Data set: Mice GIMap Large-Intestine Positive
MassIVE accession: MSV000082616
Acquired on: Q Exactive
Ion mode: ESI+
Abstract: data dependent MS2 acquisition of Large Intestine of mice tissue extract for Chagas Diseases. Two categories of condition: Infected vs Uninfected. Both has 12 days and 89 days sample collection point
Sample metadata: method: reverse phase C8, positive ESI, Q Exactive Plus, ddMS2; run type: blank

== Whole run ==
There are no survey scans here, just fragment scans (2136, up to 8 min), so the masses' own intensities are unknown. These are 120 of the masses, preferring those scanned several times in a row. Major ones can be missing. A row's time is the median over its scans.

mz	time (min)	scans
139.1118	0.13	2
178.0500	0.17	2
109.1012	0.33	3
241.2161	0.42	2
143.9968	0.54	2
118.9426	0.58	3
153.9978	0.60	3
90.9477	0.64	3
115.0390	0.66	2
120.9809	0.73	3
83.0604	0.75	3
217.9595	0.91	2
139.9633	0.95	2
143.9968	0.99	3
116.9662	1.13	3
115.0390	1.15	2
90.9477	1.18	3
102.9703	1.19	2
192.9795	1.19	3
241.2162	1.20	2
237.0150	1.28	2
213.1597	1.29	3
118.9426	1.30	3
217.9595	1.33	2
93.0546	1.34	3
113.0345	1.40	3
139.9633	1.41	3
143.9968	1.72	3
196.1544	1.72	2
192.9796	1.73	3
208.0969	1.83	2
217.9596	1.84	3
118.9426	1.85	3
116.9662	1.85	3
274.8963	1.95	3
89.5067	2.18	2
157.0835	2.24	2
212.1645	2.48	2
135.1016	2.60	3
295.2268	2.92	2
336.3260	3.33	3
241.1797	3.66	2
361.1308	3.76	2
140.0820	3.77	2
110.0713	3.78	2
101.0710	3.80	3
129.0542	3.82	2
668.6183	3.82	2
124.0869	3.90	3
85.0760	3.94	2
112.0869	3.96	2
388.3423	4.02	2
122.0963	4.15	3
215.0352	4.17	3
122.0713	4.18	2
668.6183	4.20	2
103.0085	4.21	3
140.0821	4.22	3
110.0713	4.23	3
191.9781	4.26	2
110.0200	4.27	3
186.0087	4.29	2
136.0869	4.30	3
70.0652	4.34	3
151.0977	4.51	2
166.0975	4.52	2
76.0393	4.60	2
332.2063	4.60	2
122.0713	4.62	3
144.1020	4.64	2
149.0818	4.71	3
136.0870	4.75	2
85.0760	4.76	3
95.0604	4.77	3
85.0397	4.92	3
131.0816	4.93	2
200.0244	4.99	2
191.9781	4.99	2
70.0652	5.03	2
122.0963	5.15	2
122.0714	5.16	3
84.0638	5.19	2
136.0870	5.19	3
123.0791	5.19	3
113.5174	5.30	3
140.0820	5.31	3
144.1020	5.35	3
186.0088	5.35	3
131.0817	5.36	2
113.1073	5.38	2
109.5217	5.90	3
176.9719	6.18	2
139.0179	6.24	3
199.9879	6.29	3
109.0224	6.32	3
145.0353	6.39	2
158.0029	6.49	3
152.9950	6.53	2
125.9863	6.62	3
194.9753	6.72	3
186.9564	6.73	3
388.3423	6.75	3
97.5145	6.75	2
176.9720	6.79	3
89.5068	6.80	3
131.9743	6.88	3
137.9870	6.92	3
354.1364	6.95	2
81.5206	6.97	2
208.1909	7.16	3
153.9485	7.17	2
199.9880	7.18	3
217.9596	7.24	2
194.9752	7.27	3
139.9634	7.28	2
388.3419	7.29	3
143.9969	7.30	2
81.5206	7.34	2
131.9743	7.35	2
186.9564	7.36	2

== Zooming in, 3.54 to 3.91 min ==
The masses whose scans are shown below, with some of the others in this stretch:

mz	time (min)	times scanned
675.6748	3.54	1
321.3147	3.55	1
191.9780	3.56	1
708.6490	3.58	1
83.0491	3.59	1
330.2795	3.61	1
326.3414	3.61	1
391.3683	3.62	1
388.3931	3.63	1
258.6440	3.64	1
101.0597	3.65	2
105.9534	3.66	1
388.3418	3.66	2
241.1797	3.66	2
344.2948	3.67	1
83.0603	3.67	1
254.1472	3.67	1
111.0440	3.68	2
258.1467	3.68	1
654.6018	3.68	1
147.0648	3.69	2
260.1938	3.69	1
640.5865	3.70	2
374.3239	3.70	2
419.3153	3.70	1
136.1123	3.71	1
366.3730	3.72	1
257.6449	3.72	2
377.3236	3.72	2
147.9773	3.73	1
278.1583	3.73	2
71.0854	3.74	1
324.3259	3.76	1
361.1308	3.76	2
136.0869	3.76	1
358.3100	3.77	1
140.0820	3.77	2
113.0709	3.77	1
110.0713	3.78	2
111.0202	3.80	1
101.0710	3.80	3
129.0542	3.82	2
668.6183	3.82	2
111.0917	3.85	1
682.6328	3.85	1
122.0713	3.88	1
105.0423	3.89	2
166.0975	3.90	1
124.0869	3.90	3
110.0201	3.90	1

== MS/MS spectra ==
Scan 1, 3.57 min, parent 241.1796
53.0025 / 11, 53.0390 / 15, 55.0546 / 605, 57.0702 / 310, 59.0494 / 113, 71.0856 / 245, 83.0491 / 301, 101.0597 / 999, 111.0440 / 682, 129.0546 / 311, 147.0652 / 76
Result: The ion is C14H25O3+. Confidence 0.99.
Possible structures for C14H26O4 [M+H-H2O]+ (probability):
Mono(2-ethylhexyl) adipate, CCCCC(CC)COC(=O)CCCCC(=O)O, p=10%
not listed, p=90%
Peak assignments:
55.0546 C4H7+
57.0702 C4H9+
59.0494 C3H7O+
71.0856 C5H11+
83.0491 C5H7O+
101.0597 C5H9O2+
111.0440 C6H7O2+
129.0546 C6H9O3+

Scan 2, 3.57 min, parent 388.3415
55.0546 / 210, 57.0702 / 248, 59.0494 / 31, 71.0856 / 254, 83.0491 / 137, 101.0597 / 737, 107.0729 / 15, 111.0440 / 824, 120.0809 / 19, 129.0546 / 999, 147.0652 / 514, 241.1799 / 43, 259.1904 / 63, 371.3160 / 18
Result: [M+NH4]+ of C22H42O4: Di(2-ethylhexyl) adipate, CCCCC(CC)COC(=O)CCCCC(=O)OCC(CC)CCCC, or an isomer much like it. Confidence 0.93.
Possible structures for C22H42O4 [M+NH4]+ (probability):
Di(2-ethylhexyl) adipate, CCCCC(CC)COC(=O)CCCCC(=O)OCC(CC)CCCC, p=45%
not listed, p=55%
Peak assignments:
55.0546 C4H7+
57.0702 C4H9+
71.0856 C5H11+
83.0491 C5H7O+
101.0597 C5H9O2+
111.0440 C6H7O2+
129.0546 C6H9O3+
147.0652 C6H11O4+
259.1904 C14H27O4+

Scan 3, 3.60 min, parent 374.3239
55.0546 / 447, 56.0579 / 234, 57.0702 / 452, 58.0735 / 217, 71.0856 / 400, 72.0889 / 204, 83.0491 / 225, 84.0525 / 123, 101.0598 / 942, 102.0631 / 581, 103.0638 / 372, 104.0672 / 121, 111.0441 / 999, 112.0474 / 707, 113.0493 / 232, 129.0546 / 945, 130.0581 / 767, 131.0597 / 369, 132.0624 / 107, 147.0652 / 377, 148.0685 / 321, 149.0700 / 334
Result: Low-mass fragments fit 147.0652 C6H11O4+, 129.0546 C6H9O3+, 111.0441 C6H7O2+, 101.0598 C5H9O2+, 83.0491 C5H7O+, 71.0856 C5H11+, 57.0702 C4H9+, 55.0546 C4H7+.

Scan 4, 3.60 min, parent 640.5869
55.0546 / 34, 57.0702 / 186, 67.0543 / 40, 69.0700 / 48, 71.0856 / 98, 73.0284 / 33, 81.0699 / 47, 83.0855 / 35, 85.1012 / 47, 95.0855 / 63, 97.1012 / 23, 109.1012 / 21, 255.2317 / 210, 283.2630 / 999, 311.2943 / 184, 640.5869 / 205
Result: Tentative composition C39H78NO5+.
Peak assignments:
57.0702 C4H9+
67.0543 C5H7+
69.0700 C5H9+
71.0856 C5H11+
81.0699 C6H9+
85.1012 C6H13+
95.0855 C7H11+
255.2317 C16H31O2+
283.2630 C18H35O2+
311.2943 C20H39O2+
640.5869 C39H78NO5+ (precursor)

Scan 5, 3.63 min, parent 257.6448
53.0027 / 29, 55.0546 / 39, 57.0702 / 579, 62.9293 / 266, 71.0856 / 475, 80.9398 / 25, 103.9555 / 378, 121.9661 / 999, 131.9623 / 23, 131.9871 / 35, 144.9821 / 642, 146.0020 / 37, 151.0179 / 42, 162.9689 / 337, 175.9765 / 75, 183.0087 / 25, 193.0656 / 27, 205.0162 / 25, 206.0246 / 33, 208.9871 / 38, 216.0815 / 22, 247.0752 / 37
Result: Low-mass fragments fit 57.0702 C4H9+.

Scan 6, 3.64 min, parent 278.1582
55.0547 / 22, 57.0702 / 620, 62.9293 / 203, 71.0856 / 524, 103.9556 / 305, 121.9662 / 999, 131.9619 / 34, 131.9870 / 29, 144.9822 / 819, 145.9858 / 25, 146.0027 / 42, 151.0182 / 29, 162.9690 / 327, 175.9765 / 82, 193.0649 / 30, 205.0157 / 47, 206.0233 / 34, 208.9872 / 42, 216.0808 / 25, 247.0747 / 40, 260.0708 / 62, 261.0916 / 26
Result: Low-mass fragments fit 71.0856 C5H11+, 57.0702 C4H9+.

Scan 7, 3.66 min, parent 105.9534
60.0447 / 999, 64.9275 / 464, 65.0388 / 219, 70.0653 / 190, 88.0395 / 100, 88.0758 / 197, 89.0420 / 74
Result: Unassigned.

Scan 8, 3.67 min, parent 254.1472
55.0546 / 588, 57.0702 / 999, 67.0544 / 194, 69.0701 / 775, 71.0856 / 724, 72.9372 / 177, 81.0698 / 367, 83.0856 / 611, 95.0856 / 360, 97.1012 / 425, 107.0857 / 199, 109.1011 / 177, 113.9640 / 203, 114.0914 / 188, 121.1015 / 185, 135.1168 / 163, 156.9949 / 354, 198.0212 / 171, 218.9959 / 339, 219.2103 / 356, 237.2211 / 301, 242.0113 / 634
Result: Low-mass fragments fit 114.0914 C6H12NO+, 97.1012 C7H13+, 95.0856 C7H11+, 83.0856 C6H11+, 81.0698 C6H9+, 71.0856 C5H11+, 69.0701 C5H9+, 67.0544 C5H7+, 57.0702 C4H9+, 55.0546 C4H7+.

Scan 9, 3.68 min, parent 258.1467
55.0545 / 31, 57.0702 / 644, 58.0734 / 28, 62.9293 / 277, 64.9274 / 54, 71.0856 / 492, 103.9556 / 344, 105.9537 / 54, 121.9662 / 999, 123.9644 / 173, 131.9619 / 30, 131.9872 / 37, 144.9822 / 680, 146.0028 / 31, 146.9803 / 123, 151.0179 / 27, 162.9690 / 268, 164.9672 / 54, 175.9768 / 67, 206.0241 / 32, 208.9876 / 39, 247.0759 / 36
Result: Low-mass fragments fit 71.0856 C5H11+, 57.0702 C4H9+.

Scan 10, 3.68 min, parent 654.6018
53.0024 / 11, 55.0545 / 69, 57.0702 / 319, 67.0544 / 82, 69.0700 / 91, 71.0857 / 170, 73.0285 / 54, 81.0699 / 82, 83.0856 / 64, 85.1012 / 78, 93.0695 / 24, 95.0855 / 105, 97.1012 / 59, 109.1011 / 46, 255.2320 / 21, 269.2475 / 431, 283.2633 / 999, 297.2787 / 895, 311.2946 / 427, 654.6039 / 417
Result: Tentative composition C40H80NO5+.
Peak assignments:
55.0545 C4H7+
57.0702 C4H9+
67.0544 C5H7+
69.0700 C5H9+
71.0857 C5H11+
73.0285 C3H5O2+
81.0699 C6H9+
83.0856 C6H11+
85.1012 C6H13+
95.0855 C7H11+
97.1012 C7H13+
109.1011 C8H13+
269.2475 C17H33O2+
283.2633 C18H35O2+
297.2787 C19H37O2+
311.2946 C20H39O2+
654.6039 C40H80NO5+ (precursor)

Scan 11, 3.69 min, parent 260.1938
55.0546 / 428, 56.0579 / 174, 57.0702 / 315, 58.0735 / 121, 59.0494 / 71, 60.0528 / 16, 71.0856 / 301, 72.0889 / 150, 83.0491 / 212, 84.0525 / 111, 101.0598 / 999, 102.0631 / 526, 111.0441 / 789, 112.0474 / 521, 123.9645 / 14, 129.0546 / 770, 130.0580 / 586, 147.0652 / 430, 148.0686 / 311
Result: [M+H]+ of C14H26O4; probably Mono(2-ethylhexyl) adipate, CCCCC(CC)COC(=O)CCCCC(=O)O or a near isomer. The selected precursor is its M+1 isotope peak. Confidence 0.77.

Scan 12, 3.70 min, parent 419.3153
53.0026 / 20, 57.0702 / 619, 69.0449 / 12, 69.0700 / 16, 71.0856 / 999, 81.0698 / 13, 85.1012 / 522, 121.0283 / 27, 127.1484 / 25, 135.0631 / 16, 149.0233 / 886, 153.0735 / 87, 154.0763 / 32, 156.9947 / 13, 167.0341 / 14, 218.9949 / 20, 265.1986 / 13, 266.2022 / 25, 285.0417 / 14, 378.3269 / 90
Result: Likely formula C26H42O4 ([M+H]+, ion C26H43O4+). Confidence 0.97.
Peak assignments:
57.0702 C4H9+
71.0856 C5H11+
85.1012 C6H13+
149.0233 C8H5O3+

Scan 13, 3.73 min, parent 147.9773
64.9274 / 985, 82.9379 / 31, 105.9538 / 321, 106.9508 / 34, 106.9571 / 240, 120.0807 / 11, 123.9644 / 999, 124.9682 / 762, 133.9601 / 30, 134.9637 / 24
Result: Reads as inorganic or metal-containing ion. Confidence 0.80.

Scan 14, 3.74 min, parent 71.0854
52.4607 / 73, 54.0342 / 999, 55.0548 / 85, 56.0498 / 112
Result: The ion is C5H11+. May be an in-source fragment.

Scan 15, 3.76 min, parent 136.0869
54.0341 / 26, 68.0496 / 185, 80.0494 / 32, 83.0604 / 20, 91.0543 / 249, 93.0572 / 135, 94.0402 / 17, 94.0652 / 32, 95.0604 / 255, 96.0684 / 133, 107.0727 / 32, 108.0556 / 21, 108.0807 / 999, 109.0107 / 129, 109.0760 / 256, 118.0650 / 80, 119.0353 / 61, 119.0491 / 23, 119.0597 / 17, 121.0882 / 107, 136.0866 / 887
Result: The ion is C7H10N3+.

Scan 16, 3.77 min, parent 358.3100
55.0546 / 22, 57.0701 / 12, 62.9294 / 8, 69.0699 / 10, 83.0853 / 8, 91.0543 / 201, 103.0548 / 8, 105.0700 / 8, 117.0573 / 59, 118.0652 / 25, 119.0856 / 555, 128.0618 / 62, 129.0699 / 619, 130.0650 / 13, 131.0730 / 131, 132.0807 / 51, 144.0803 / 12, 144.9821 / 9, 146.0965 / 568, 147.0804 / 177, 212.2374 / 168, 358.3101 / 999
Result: Tentative composition C24H40NO+. Confidence 0.51.
Peak assignments:
91.0543 C7H7+
118.0652 C8H8N+
119.0856 C9H11+
128.0618 C10H8+•
129.0699 C10H9+
132.0807 C9H10N+
146.0965 C10H12N+
147.0804 C10H11O+
212.2374 C14H30N+
358.3101 C24H40NO+ (precursor)

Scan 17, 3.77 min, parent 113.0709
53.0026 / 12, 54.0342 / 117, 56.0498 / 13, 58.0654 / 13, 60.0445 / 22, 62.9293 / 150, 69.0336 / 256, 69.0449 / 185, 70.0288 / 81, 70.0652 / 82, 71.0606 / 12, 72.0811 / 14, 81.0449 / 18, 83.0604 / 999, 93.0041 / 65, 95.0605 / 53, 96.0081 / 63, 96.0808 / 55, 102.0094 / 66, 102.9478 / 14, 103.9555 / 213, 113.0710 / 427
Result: Likely formula C5H8N2O ([M+H]+, ion C5H9N2O+). Confidence 0.70.
Possible structures for C5H8N2O [M+H]+ (probability):
2H-pyrimidin-1-ylmethanol, OCN1C=CC=NC1, p=12%
not listed, p=88%
Peak assignments:
54.0342 C3H4N+ (C2H5NO lost)
69.0336 C4H5O+ (CH4N2 lost)
69.0449 C3H5N2+ (C2H4O lost)
70.0288 C3H4NO+ (C2H5N lost)
70.0652 C4H8N+ (HNCO lost)
83.0604 C4H7N2+ (CH2O lost)
95.0605 C5H7N2+ (H2O lost)
113.0710 C5H9N2O+ (precursor)

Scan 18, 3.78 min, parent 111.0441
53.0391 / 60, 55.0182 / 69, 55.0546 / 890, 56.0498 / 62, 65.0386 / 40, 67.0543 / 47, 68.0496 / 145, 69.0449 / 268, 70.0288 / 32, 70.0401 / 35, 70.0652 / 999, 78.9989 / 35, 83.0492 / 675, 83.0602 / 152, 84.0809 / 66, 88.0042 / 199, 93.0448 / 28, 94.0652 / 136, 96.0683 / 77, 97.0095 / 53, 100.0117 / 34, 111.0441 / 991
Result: Mass differences fit CO to 83.0492. Low-mass fragments fit 83.0492 C5H7O+, 69.0449 C3H5N2+, 55.0546 C4H7+, 55.0182 C3H3O+, 53.0391 C4H5+.

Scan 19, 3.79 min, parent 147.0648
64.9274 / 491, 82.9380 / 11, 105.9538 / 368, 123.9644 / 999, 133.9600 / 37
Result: Tentative composition C6H11O4+. May be an in-source fragment. Some main peaks are unassigned, so the spectrum may be mixed.

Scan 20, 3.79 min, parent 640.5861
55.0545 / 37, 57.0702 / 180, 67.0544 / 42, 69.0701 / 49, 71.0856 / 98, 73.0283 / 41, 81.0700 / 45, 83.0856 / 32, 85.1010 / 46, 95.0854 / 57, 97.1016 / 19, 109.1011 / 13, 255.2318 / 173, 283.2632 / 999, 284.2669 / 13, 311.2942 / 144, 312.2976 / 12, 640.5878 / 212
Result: Tentative composition C39H78NO5+.
Peak assignments:
57.0702 C4H9+
67.0544 C5H7+
69.0701 C5H9+
71.0856 C5H11+
73.0283 C3H5O2+
81.0700 C6H9+
85.1010 C6H13+
95.0854 C7H11+
255.2318 C16H31O2+
283.2632 C18H35O2+
311.2942 C20H39O2+
640.5878 C39H78NO5+ (precursor)

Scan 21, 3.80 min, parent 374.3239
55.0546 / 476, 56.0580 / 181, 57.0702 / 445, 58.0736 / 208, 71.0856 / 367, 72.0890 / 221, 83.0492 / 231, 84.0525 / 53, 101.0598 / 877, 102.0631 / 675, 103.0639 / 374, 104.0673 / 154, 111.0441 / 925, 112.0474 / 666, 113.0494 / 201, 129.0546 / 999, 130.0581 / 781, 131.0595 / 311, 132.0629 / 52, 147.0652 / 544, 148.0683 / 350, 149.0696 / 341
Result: Low-mass fragments fit 147.0652 C6H11O4+, 129.0546 C6H9O3+, 111.0441 C6H7O2+, 101.0598 C5H9O2+, 83.0492 C5H7O+, 71.0856 C5H11+, 57.0702 C4H9+, 55.0546 C4H7+.

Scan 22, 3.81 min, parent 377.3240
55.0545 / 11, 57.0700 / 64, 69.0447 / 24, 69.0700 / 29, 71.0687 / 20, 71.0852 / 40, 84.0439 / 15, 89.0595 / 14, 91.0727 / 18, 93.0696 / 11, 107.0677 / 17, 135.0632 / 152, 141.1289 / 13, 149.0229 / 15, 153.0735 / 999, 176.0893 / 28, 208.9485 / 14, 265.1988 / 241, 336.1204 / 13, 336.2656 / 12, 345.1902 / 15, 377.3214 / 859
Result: Tentative formulas, best first: C25H45S+ 0.10. Low-mass fragments fit 57.0700 C4H9+.

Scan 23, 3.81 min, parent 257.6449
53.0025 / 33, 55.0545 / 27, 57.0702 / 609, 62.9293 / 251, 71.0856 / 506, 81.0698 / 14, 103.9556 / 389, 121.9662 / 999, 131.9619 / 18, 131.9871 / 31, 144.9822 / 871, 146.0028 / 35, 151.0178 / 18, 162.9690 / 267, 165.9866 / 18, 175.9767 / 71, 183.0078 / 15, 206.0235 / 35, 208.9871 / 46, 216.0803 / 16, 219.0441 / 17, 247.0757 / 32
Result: Low-mass fragments fit 57.0702 C4H9+.

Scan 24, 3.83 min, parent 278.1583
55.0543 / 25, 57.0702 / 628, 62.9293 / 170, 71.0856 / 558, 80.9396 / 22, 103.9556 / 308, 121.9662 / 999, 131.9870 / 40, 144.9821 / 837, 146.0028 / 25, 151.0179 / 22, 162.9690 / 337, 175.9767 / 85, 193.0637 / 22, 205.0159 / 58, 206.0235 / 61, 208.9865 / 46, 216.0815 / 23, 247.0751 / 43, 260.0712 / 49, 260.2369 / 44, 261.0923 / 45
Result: Low-mass fragments fit 71.0856 C5H11+, 57.0702 C4H9+.

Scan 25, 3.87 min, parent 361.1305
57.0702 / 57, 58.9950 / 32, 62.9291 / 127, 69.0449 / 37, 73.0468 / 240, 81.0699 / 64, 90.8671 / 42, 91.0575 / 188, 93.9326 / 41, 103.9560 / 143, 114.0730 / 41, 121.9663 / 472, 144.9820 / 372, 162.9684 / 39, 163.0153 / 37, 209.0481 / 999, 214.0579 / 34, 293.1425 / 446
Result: Low-mass fragments fit 81.0699 C6H9+, 57.0702 C4H9+.

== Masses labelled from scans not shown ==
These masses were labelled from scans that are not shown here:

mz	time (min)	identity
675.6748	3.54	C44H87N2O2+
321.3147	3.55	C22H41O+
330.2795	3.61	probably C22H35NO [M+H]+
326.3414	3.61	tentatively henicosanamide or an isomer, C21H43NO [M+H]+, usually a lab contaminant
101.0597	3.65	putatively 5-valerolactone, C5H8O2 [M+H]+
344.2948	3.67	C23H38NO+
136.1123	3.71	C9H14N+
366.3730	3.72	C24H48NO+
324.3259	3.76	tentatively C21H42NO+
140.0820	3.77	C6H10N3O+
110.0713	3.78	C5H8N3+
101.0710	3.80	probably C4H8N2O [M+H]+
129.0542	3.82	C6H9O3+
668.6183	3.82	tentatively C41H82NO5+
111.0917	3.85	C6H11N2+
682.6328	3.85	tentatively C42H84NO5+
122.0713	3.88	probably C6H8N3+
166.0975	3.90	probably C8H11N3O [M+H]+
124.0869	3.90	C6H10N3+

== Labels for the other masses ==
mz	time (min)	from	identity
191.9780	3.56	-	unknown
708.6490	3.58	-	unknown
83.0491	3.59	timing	probably [M+H-H2O]+ of the molecule that gives 101.0597 (putatively 5-valerolactone)
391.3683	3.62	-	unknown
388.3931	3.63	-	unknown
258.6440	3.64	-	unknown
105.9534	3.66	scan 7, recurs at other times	unknown (perhaps background, or a peak's tail)
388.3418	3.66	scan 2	Di(2-ethylhexyl) adipate or an isomer, C22H42O4 [M+NH4]+, usually a lab contaminant
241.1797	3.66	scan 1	C14H25O3+
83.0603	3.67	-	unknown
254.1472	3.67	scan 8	unknown
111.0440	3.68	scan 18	unknown
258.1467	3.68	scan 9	unknown
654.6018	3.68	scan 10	tentatively C40H80NO5+
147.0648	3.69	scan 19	tentatively C6H11O4+ (the spectrum may be mixed)
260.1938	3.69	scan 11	perhaps an isotope peak of C14H27O4+
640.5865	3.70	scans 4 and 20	tentatively C39H78NO5+
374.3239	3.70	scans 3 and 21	unknown
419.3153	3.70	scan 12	probably C26H42O4 [M+H]+
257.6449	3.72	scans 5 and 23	unknown
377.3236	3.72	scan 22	unknown
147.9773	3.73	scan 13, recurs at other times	probably an inorganic or metal-containing ion (perhaps background, or a peak's tail)
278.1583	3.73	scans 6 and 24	unknown
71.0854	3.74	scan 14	probably C5H11+
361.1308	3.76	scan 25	unknown
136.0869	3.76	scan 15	probably C7H10N3+
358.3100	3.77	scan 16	tentatively C24H40NO+
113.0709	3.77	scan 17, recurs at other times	probably C5H8N2O [M+H]+ (perhaps background, or a peak's tail)
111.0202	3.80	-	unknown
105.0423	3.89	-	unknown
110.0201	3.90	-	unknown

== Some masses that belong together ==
- At 3.65 min, 2 masses probably come from one molecule, putatively 5-valerolactone (C5H8O2): 101.0597 [M+H]+ and 83.0491 [M+H-H2O]+.